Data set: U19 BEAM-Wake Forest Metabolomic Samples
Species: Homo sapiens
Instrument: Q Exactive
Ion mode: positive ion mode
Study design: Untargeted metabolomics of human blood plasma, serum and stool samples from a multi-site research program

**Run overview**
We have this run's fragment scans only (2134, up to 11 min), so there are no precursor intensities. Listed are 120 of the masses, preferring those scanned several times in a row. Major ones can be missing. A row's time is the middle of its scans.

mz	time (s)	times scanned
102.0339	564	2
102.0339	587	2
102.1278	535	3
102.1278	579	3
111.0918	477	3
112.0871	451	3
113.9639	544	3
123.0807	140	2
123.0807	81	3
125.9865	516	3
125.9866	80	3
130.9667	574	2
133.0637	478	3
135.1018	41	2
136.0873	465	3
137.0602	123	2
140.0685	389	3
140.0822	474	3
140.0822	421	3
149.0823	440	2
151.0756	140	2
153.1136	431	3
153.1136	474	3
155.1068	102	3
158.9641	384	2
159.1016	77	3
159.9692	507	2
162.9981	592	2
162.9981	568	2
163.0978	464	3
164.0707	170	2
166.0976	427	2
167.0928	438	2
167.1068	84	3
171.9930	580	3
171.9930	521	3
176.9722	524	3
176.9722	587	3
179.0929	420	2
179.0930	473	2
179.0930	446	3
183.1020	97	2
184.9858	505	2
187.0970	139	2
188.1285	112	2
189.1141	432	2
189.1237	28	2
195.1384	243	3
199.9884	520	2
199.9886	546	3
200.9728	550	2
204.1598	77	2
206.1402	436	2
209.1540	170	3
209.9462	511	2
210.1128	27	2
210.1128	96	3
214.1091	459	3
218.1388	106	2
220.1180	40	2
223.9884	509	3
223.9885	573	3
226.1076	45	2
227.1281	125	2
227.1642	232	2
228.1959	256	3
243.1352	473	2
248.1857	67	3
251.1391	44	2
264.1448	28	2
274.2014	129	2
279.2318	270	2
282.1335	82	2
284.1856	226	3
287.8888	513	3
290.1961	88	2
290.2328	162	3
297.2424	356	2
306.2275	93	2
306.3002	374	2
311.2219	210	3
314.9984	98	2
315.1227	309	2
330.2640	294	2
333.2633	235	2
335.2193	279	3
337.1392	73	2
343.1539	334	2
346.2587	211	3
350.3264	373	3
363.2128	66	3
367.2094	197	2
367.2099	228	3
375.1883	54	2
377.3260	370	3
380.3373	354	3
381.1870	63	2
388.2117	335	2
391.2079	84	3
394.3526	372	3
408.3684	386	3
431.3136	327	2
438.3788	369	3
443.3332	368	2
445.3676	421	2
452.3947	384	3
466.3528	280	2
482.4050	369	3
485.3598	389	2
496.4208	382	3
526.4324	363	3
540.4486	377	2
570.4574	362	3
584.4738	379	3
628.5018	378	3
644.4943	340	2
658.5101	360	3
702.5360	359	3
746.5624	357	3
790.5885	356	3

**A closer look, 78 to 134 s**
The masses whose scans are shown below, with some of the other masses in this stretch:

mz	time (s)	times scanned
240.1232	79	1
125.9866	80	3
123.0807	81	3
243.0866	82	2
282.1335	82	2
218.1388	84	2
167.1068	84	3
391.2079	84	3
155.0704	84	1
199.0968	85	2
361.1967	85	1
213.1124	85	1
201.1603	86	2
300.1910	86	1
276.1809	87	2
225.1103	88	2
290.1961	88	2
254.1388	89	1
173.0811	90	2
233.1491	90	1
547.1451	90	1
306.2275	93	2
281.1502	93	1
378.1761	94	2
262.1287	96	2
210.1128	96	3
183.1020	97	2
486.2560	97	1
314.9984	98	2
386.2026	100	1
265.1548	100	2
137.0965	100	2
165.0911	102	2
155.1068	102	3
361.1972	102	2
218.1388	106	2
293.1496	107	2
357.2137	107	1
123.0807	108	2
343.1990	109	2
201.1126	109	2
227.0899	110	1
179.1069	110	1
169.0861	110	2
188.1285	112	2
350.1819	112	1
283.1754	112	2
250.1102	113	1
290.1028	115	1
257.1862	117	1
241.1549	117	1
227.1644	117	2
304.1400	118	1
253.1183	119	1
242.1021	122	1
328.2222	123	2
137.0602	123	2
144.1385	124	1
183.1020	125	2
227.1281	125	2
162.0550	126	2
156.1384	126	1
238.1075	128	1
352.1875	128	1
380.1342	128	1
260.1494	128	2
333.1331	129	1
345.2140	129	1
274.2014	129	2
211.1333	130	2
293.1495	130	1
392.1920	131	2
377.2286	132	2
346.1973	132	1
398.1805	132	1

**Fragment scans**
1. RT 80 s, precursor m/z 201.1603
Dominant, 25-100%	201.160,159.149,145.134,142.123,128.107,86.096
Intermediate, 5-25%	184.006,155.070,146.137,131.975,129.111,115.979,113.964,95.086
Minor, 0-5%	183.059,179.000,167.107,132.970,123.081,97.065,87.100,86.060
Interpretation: Level 3: C10H20N2O2 | [M+H]+ | CCC(=O)NCCCCCNC(C)=O or isomer.
Fragment ions: 201.160 = C10H21N2O2+ precursor; 159.149 = C8H19N2O+; 145.134 = C7H17N2O+; 142.123 = C8H16NO+; 128.107 = C7H14NO+; 86.096 = C5H12N+; 86.060 = C4H8NO+

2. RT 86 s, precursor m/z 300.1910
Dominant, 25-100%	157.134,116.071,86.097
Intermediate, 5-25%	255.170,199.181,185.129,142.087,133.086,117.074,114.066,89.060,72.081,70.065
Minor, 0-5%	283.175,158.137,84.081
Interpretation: Likely formula C14H25N3O4 ([M+H]+, ion C14H26N3O4+). Estimated probability 0.95.
Fragment ions: 255.170 = C13H23N2O3+; 199.181 = C11H23N2O+; 185.129 = C9H17N2O2+; 157.134 = C8H17N2O+; 142.087 = C7H12NO2+; 116.071 = C5H10NO2+; 114.066 = C4H8N3O+; 86.097 = C5H12N+; 84.081 = C5H10N+; 72.081 = C4H10N+; 70.065 = C4H8N+
Possible structures for C14H25N3O4 [M+H]+ (probability): Ala-Ile-Pro, CCC(C)C(NC(=O)C(C)N)C(=O)N1CCCC1C(=O)O 50%; Ala-Leu-Pro, CC(C)CC(NC(=O)C(C)N)C(=O)N1CCCC1C(=O)O 4%; Leu-Ala-Pro, CC(C)CC(N)C(=O)NC(C)C(=O)N1CCCC1C(=O)O 3%; other 43%

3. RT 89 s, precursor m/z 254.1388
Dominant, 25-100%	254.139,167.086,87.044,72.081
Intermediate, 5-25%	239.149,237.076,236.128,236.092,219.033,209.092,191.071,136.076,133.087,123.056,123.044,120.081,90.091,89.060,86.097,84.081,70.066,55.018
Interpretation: Likely formula C13H19NO4 ([M+H]+, ion C13H20NO4+). Estimated probability 0.76.
Fragment ions: 254.139 = C13H20NO4+ precursor; 236.128 = C13H18NO3+; 191.071 = C11H11O3+; 136.076 = C8H10NO+; 133.087 = C6H13O3+; 123.044 = C7H7O2+; 120.081 = C8H10N+; 90.091 = C4H12NO+; 89.060 = C4H9O2+; 87.044 = C4H7O2+; 86.097 = C5H12N+; 84.081 = C5H10N+; 72.081 = C4H10N+; 70.066 = C4H8N+; 55.018 = C3H3O+

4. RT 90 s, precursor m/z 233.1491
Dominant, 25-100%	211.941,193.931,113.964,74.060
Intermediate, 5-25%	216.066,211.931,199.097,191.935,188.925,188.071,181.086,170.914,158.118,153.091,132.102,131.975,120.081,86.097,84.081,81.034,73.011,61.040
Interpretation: Likely formula C10H20N2O4 ([M+H]+, ion C10H21N2O4+). Some main peaks are unassigned, so the spectrum may be mixed.

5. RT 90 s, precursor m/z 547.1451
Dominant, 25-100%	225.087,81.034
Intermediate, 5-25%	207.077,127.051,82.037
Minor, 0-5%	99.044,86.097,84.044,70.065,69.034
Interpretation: Tentatively Cc1cn(C2CC(O)C(COP(=O)(O)OC3CC(n4cc(C)c(=O)[nH]c4=O)OC3CO)O2)c(=O)[nH]c1=O (C20H27N4O12P, [M+H]+). Estimated probability 0.53.
Fragment ions: 225.087 = C10H13N2O4+; 207.077 = C10H11N2O3+; 127.051 = C5H7N2O2+; 86.097 = C5H12N+; 81.034 = C5H5O+

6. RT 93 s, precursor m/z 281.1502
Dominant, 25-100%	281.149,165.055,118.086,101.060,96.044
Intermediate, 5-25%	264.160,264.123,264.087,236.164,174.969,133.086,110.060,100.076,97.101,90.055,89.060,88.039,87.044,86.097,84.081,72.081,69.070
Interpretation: The ion is C14H21N2O4+. Estimated probability 0.97.
Fragment ions: 281.149 = C14H21N2O4+ precursor; 264.123 = C14H18NO4+; 165.055 = C9H9O3+; 118.086 = C5H12NO2+; 110.060 = C6H8NO+; 101.060 = C5H9O2+; 100.076 = C5H10NO+; 97.101 = C7H13+; 96.044 = C5H6NO+; 90.055 = C3H8NO2+; 88.039 = C3H6NO2+; 87.044 = C4H7O2+; 86.097 = C5H12N+; 84.081 = C5H10N+; 72.081 = C4H10N+; 69.070 = C5H9+
Possible structures for C14H20N2O4 [M+H]+ (probability): 2-(5-aminopentanoylamino)-3-(4-hydroxyphenyl)propanoic acid, NCCCCC(=O)NC(Cc1ccc(O)cc1)C(=O)O 11%; Val-Tyr, CC(C)C(N)C(=O)NC(Cc1ccc(O)cc1)C(=O)O 5%; other 84%

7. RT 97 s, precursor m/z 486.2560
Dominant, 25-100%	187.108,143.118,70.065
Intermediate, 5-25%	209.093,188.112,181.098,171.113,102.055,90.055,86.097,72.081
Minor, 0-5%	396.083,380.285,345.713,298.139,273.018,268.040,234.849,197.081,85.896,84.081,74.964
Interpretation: Likely formula C21H35N5O8 ([M+H]+, ion C21H36N5O8+). Estimated probability 0.98.
Fragment ions: 298.139 = C13H20N3O5+; 209.093 = C10H13N2O3+; 197.081 = C10H13O4+; 187.108 = C8H15N2O3+; 181.098 = C9H13N2O2+; 171.113 = C8H15N2O2+; 143.118 = C7H15N2O+; 102.055 = C4H8NO2+; 90.055 = C3H8NO2+; 86.097 = C5H12N+; 84.081 = C5H10N+; 72.081 = C4H10N+; 70.065 = C4H8N+

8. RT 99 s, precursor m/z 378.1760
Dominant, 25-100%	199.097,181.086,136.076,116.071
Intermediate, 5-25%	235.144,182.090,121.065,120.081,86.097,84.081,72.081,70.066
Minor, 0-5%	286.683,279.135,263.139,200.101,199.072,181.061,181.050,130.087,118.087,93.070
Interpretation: The ion is C16H28NO9+. Estimated probability 0.99.
Fragment ions: 199.097 = C10H15O4+; 181.086 = C10H13O3+; 181.050 = C9H9O4+; 121.065 = C8H9O+; 93.070 = C7H9+

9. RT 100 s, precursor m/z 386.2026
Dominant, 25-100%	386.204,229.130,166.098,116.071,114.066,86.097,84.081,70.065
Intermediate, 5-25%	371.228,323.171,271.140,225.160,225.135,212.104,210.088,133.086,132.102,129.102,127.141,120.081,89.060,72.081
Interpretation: Ion formula probably C16H28N5O6+. Estimated probability 0.70.
Fragment ions: 386.204 = C16H28N5O6+ precursor; 323.171 = C15H23N4O4+; 271.140 = C11H19N4O4+; 229.130 = C9H17N4O3+; 225.160 = C12H21N2O2+; 225.135 = C10H17N4O2+; 212.104 = C9H14N3O3+; 210.088 = C9H12N3O3+; 166.098 = C8H12N3O+; 133.086 = C6H13O3+; 132.102 = C6H14NO2+; 129.102 = C6H13N2O+; 120.081 = C8H10N+; 116.071 = C5H10NO2+; 114.066 = C4H8N3O+; 89.060 = C4H9O2+; 86.097 = C5H12N+; 84.081 = C5H10N+; 72.081 = C4H10N+; 70.065 = C4H8N+

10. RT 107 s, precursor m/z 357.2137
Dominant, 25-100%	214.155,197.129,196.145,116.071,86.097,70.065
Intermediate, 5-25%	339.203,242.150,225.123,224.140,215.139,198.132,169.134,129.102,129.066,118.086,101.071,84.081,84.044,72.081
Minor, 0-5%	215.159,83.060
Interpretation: Likely formula C16H28N4O5 ([M+H]+, ion C16H29N4O5+). Estimated probability 0.97. Class: Carboxylic acids and derivatives.
Fragment ions: 339.203 = C16H27N4O4+; 242.150 = C11H20N3O3+; 225.123 = C11H17N2O3+; 224.140 = C11H18N3O2+; 215.139 = C10H19N2O3+; 214.155 = C10H20N3O2+; 197.129 = C10H17N2O2+; 196.145 = C10H18N3O+; 169.134 = C9H17N2O+; 129.102 = C6H13N2O+; 129.066 = C5H9N2O2+; 118.086 = C5H12NO2+; 116.071 = C5H10NO2+; 101.071 = C4H9N2O+; 86.097 = C5H12N+; 84.081 = C5H10N+; 84.044 = C4H6NO+; 83.060 = C4H7N2+; 72.081 = C4H10N+; 70.065 = C4H8N+
Possible structures for C16H28N4O5 [M+H]+ (probability): Gln-Ile-Pro, CCC(C)C(NC(=O)C(N)CCC(N)=O)C(=O)N1CCCC1C(=O)O 14%; Gln-Leu-Pro, CC(C)CC(NC(=O)C(N)CCC(N)=O)C(=O)N1CCCC1C(=O)O 8%; other 78%

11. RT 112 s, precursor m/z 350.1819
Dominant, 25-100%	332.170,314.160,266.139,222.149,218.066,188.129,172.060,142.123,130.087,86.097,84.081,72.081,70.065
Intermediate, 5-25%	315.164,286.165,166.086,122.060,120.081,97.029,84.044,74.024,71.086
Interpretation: Likely formula C15H27NO8 ([M+H]+, ion C15H28NO8+). Estimated probability 0.97.
Fragment ions: 332.170 = C15H26NO7+; 314.160 = C15H24NO6+; 286.165 = C14H24NO5+; 266.139 = C14H20NO4+; 222.149 = C13H20NO2+; 218.066 = C8H12NO6+; 188.129 = C9H18NO3+; 172.060 = C7H10NO4+; 166.086 = C9H12NO2+; 142.123 = C8H16NO+; 130.087 = C6H12NO2+; 122.060 = C7H8NO+; 120.081 = C8H10N+; 97.029 = C5H5O2+; 86.097 = C5H12N+; 84.081 = C5H10N+; 84.044 = C4H6NO+; 74.024 = C2H4NO2+; 72.081 = C4H10N+; 71.086 = C5H11+; 70.065 = C4H8N+

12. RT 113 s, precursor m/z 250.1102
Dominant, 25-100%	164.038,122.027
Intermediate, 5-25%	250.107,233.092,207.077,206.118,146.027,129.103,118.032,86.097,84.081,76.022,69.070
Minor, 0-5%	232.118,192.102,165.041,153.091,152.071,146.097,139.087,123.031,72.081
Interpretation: Likely formula C10H19NO4S ([M+H]+, ion C10H20NO4S+). Estimated probability 0.94.
Fragment ions: 164.038 = C5H10NO3S+; 146.097 = C10H12N+; 146.027 = C5H8NO2S+; 122.027 = C3H8NO2S+; 118.032 = C4H8NOS+; 86.097 = C5H12N+; 84.081 = C5H10N+; 76.022 = C2H6NS+; 69.070 = C5H9+
Possible structures for C10H19NO4S [M+H]+ (probability): N-acetylfelinine*, CC(=O)NC(CSC(C)(C)CCO)C(=O)O 17%; CC(=O)NC(CSCCC(C)(C)O)C(=O)O 4%; other 79%

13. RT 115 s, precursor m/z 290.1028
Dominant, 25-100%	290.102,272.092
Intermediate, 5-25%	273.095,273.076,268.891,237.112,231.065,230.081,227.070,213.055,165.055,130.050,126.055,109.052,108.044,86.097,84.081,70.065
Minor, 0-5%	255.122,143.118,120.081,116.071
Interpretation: The ion is C15H16NO5+. Estimated probability 0.99.
Fragment ions: 290.102 = C15H16NO5+ precursor; 273.076 = C15H13O5+; 272.092 = C15H14NO4+; 231.065 = C13H11O4+; 230.081 = C13H12NO3+; 227.070 = C14H11O3+; 213.055 = C13H9O3+; 165.055 = C9H9O3+; 130.050 = C5H8NO3+; 126.055 = C6H8NO2+; 120.081 = C8H10N+; 116.071 = C5H10NO2+; 109.052 = C6H7NO+•; 108.044 = C6H6NO+; 84.081 = C5H10N+; 70.065 = C4H8N+

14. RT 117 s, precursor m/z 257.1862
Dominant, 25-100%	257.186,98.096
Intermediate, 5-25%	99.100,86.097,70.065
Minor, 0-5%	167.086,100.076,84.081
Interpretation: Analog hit: ValylIsoleucine | CCC(C)C(NC(=O)C(N)C(C)C)C(=O)O | [M+H]+ | delta +26.0157 | +C2H2. 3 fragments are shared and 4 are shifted. So [M+H]+ of C13H24N2O3. The scaffold is a hypothesis.
Fragment ions: 257.186 = C13H25N2O3+ precursor; 100.076 = C5H10NO+; 98.096 = C6H12N+; 86.097 = C5H12N+; 84.081 = C5H10N+; 70.065 = C4H8N+

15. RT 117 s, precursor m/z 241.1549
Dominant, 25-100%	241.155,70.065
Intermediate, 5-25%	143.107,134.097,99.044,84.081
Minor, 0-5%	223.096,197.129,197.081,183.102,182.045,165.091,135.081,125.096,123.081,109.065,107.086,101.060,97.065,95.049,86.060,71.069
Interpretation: The ion is C12H21N2O3+. Estimated probability 0.98.
Fragment ions: 241.155 = C12H21N2O3+ precursor; 183.102 = C10H15O3+; 143.107 = C8H15O2+; 134.097 = C9H12N+; 125.096 = C8H13O+; 123.081 = C8H11O+; 99.044 = C5H7O2+; 84.081 = C5H10N+; 70.065 = C4H8N+

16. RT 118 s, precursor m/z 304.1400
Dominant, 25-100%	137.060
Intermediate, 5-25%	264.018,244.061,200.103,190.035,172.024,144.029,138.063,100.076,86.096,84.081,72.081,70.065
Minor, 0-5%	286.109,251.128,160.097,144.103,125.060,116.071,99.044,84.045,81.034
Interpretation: Low-mass fragments fit 144.029 C5H6NO4+, 137.060 C8H9O2+, 100.076 C5H10NO+, 86.096 C5H12N+, 84.081 C5H10N+, 72.081 C4H10N+, 70.065 C4H8N+. Ranked ion formulas (unconfirmed): C14H26NO2S2+ 0.29; C13H22NO7+ 0.20.

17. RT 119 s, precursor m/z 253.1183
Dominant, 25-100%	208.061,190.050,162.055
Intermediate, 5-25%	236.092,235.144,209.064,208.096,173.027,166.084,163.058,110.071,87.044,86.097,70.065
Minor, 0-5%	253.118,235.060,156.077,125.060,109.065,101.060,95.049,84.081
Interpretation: The ion is C12H17N2O4+. Estimated probability 1.00.
Fragment ions: 253.118 = C12H17N2O4+ precursor; 236.092 = C12H14NO4+; 208.096 = C11H14NO3+; 208.061 = C10H10NO4+; 190.050 = C10H8NO3+; 162.055 = C9H8NO2+; 125.060 = C7H9O2+; 101.060 = C5H9O2+; 95.049 = C6H7O+; 87.044 = C4H7O2+; 86.097 = C5H12N+; 84.081 = C5H10N+; 70.065 = C4H8N+

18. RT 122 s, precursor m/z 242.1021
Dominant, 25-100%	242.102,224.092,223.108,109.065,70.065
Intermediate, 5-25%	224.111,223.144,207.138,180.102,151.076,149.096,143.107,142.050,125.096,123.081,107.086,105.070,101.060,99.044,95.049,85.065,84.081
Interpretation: Ion formula probably C11H16NO5+. Estimated probability 0.86.
Fragment ions: 242.102 = C11H16NO5+ precursor; 224.092 = C11H14NO4+; 180.102 = C10H14NO2+; 151.076 = C9H11O2+; 149.096 = C10H13O+; 143.107 = C8H15O2+; 142.050 = C6H8NO3+; 125.096 = C8H13O+; 123.081 = C8H11O+; 109.065 = C7H9O+; 107.086 = C8H11+; 105.070 = C8H9+; 101.060 = C5H9O2+; 99.044 = C5H7O2+; 95.049 = C6H7O+; 85.065 = C5H9O+; 84.081 = C5H10N+; 70.065 = C4H8N+

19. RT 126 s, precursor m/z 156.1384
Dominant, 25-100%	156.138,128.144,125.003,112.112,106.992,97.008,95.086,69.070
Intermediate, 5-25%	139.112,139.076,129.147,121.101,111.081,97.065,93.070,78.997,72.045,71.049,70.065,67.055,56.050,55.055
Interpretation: The ion is C9H18NO+. Estimated probability 0.97.
Fragment ions: 156.138 = C9H18NO+ precursor; 139.112 = C9H15O+; 128.144 = C8H18N+; 121.101 = C9H13+; 112.112 = C7H14N+; 111.081 = C7H11O+; 97.065 = C6H9O+; 95.086 = C7H11+; 93.070 = C7H9+; 72.045 = C3H6NO+; 71.049 = C4H7O+; 70.065 = C4H8N+; 69.070 = C5H9+; 67.055 = C5H7+; 56.050 = C3H6N+; 55.055 = C4H7+

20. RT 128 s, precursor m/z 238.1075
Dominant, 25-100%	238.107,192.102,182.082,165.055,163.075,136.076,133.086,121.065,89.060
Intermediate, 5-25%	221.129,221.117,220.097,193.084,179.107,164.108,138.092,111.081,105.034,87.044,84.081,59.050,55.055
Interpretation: [M+H]+ of C12H15NO4, probably 3-(4-hydroxyphenyl)-2-(propanoylamino)propanoic acid, CCC(=O)NC(Cc1ccc(O)cc1)C(=O)O. Estimated probability 0.75.
Fragment ions: 238.107 = C12H16NO4+ precursor; 220.097 = C12H14NO3+; 192.102 = C11H14NO2+; 182.082 = C9H12NO3+ from *NC(Cc1ccc(O)cc1)C(=O)O; 179.107 = C11H15O2+; 165.055 = C9H9O3+ from *C(Cc1ccc(O)cc1)C(=O)O; 164.108 = C10H14NO+; 163.075 = C10H11O2+; 138.092 = C8H12NO+; 136.076 = C8H10NO+ tyrosine immonium; 133.086 = C6H13O3+; 121.065 = C8H9O+; 111.081 = C7H11O+; 105.034 = C7H5O+; 89.060 = C4H9O2+; 87.044 = C4H7O2+; 84.081 = C5H10N+; 59.050 = C3H7O+; 55.055 = C4H7+
Possible structures for C12H15NO4 [M+H]+ (probability): 3-(4-hydroxyphenyl)-2-(propanoylamino)propanoic acid, CCC(=O)NC(Cc1ccc(O)cc1)C(=O)O 75%; [2-(4-hydroxyphenyl)-1-(propanoylamino)ethyl] formate, CCC(=O)NC(Cc1ccc(O)cc1)OC=O 4%; other 21%

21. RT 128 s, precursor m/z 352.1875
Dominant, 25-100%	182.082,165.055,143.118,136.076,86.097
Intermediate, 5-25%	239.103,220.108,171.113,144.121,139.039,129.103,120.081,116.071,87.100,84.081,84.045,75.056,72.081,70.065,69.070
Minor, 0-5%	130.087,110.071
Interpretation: Likely formula C17H25N3O5 ([M+H]+, ion C17H26N3O5+). Estimated probability 0.99.
Fragment ions: 239.103 = C11H15N2O4+; 220.108 = C11H14N3O2+; 182.082 = C9H12NO3+; 171.113 = C8H15N2O2+; 165.055 = C9H9O3+; 143.118 = C7H15N2O+; 139.039 = C7H7O3+; 136.076 = C8H10NO+; 130.087 = C6H12NO2+; 129.103 = C6H13N2O+; 120.081 = C8H10N+; 116.071 = C5H10NO2+; 110.071 = C5H8N3+; 86.097 = C5H12N+; 84.081 = C5H10N+; 84.045 = C4H6NO+; 75.056 = C2H7N2O+; 72.081 = C4H10N+; 70.065 = C4H8N+; 69.070 = C5H9+
Possible structures for C17H25N3O5 [M+H]+ (probability): Gly-Leu-Tyr, CC(C)CC(NC(=O)CN)C(=O)NC(Cc1ccc(O)cc1)C(=O)O 7%; Gly-Ile-Tyr, CCC(C)C(NC(=O)CN)C(=O)NC(Cc1ccc(O)cc1)C(=O)O 6%; Ile-Gly-Tyr, CCC(C)C(N)C(=O)NCC(=O)NC(Cc1ccc(O)cc1)C(=O)O 6%; Leu-Gly-Tyr, CC(C)CC(N)C(=O)NCC(=O)NC(Cc1ccc(O)cc1)C(=O)O 5%; other 76%

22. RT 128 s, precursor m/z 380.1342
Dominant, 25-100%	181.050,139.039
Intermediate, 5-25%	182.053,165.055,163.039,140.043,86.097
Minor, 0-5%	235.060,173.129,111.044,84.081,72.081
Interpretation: Likely formula C18H18O8 ([M+NH4]+, ion C18H22NO8+). Estimated probability 0.98.
Fragment ions: 235.060 = C12H11O5+; 181.050 = C9H9O4+; 165.055 = C9H9O3+; 163.039 = C9H7O3+; 139.039 = C7H7O3+

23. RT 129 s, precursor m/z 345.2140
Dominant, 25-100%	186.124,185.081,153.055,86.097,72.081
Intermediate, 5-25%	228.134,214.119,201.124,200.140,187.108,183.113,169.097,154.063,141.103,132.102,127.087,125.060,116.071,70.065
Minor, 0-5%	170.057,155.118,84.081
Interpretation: Likely formula C15H28N4O5 ([M+H]+, ion C15H29N4O5+). Estimated probability 0.92.
Fragment ions: 228.134 = C10H18N3O3+; 214.119 = C9H16N3O3+; 201.124 = C9H17N2O3+; 200.140 = C9H18N3O2+; 187.108 = C8H15N2O3+; 186.124 = C8H16N3O2+; 185.081 = C9H13O4+; 183.113 = C9H15N2O2+; 169.097 = C8H13N2O2+; 155.118 = C8H15N2O+; 153.055 = C8H9O3+; 141.103 = C7H13N2O+; 132.102 = C6H14NO2+; 127.087 = C6H11N2O+; 125.060 = C7H9O2+; 116.071 = C5H10NO2+; 86.097 = C5H12N+; 84.081 = C5H10N+; 72.081 = C4H10N+; 70.065 = C4H8N+

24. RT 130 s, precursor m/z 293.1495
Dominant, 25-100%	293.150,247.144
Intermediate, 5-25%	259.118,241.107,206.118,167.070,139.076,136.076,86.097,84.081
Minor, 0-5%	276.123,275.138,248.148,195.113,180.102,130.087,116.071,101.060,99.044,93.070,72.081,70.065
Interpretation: Likely formula C15H20N2O4 ([M+H]+, ion C15H21N2O4+). Estimated probability 0.82.
Fragment ions: 293.150 = C15H21N2O4+ precursor; 276.123 = C15H18NO4+; 247.144 = C14H19N2O2+; 206.118 = C12H16NO2+; 195.113 = C10H15N2O2+; 180.102 = C10H14NO2+; 167.070 = C9H11O3+; 139.076 = C8H11O2+; 136.076 = C8H10NO+; 130.087 = C6H12NO2+; 116.071 = C5H10NO2+; 101.060 = C5H9O2+; 99.044 = C5H7O2+; 93.070 = C7H9+; 86.097 = C5H12N+; 84.081 = C5H10N+; 72.081 = C4H10N+; 70.065 = C4H8N+

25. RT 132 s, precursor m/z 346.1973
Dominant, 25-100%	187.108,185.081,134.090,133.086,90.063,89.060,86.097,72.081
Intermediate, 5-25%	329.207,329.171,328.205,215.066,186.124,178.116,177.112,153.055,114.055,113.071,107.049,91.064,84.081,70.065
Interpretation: Likely formula C15H27N3O6 ([M+H]+, ion C15H28N3O6+). Estimated probability 0.98.
Fragment ions: 329.171 = C15H25N2O6+; 215.066 = C8H11N2O5+; 187.108 = C8H15N2O3+; 186.124 = C8H16N3O2+; 185.081 = C9H13O4+; 177.112 = C8H17O4+; 153.055 = C8H9O3+; 133.086 = C6H13O3+; 114.055 = C5H8NO2+; 113.071 = C5H9N2O+; 107.049 = C7H7O+; 89.060 = C4H9O2+; 86.097 = C5H12N+; 84.081 = C5H10N+; 72.081 = C4H10N+; 70.065 = C4H8N+

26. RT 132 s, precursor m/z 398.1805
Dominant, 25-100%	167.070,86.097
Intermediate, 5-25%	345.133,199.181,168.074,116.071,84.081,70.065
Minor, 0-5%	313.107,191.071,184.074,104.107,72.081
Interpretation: The ion is C19H28NO8+. Estimated probability 0.95.
Fragment ions: 345.133 = C19H21O6+; 167.070 = C9H11O3+

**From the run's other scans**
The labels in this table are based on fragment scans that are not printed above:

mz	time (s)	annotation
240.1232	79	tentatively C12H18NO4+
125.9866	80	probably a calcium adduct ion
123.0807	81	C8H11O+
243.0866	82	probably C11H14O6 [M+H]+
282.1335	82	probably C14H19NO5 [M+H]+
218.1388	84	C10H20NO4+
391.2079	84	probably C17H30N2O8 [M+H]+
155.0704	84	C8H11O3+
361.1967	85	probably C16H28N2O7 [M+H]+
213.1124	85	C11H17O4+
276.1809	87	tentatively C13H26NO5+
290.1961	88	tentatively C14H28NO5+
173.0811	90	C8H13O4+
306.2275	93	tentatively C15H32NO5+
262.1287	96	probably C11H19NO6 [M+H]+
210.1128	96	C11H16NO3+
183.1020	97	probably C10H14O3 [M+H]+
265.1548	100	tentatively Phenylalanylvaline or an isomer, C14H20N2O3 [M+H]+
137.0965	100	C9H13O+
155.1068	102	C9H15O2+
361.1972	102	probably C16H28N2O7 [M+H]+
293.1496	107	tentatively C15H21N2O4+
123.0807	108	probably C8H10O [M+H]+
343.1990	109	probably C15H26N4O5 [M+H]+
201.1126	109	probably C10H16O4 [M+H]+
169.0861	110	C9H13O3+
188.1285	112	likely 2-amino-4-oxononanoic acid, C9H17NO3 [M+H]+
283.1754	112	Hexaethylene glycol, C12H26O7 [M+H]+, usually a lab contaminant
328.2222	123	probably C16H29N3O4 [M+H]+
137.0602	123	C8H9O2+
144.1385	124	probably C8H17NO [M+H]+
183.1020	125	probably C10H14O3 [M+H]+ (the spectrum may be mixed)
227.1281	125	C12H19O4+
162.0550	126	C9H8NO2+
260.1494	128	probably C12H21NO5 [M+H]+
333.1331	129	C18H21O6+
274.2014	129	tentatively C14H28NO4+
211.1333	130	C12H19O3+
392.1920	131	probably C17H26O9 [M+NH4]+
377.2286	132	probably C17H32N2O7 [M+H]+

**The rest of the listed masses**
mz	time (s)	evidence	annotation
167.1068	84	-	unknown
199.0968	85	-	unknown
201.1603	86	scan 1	tentatively CCC(=O)NCCCCCNC(C)=O or an isomer, C10H20N2O2 [M+H]+
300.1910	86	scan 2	probably C14H25N3O4 [M+H]+
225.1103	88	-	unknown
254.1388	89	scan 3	probably C13H19NO4 [M+H]+
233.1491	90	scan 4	probably C10H20N2O4 [M+H]+ (the spectrum may be mixed)
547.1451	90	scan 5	tentatively Cc1cn(C2CC(O)C(COP(=O)(O)OC3CC(n4cc(C)c(=O)[nH]c4=O)OC3CO)O2)c(=O)[nH]c1=O, C20H27N4O12P [M+H]+
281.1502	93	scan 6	C14H21N2O4+
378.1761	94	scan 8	C16H28NO9+
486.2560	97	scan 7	probably C21H35N5O8 [M+H]+
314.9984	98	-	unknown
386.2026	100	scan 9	tentatively C16H28N5O6+
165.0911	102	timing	probably [M+H-H2O]+ of the molecule that gives 183.1020 (C10H14O3)
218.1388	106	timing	probably [M+NH4]+ of the molecule that gives 201.1126 (C10H16O4)
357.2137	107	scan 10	probably C16H28N4O5 [M+H]+
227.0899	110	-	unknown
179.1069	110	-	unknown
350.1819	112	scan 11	probably C15H27NO8 [M+H]+
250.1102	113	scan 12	probably C10H19NO4S [M+H]+
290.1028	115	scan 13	C15H16NO5+
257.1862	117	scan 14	probably C13H24N2O3 [M+H]+
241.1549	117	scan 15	C12H21N2O3+
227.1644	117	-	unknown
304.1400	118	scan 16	unknown
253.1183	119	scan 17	C12H17N2O4+
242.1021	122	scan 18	tentatively C11H16NO5+
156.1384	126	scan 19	C9H18NO+
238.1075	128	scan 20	likely 3-(4-hydroxyphenyl)-2-(propanoylamino)propanoic acid, C12H15NO4 [M+H]+
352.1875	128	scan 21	probably C17H25N3O5 [M+H]+
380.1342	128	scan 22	probably C18H18O8 [M+NH4]+
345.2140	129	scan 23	probably C15H28N4O5 [M+H]+
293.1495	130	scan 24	probably C15H20N2O4 [M+H]+
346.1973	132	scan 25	probably C15H27N3O6 [M+H]+
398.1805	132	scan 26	C19H28NO8+

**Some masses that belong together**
- At 97 s, 2 masses probably come from one molecule, C10H14O3: 183.1020 [M+H]+ and 165.0911 [M+H-H2O]+.
- At 109 s, 2 masses probably come from one molecule, C10H16O4: 201.1126 [M+H]+ and 218.1388 [M+NH4]+.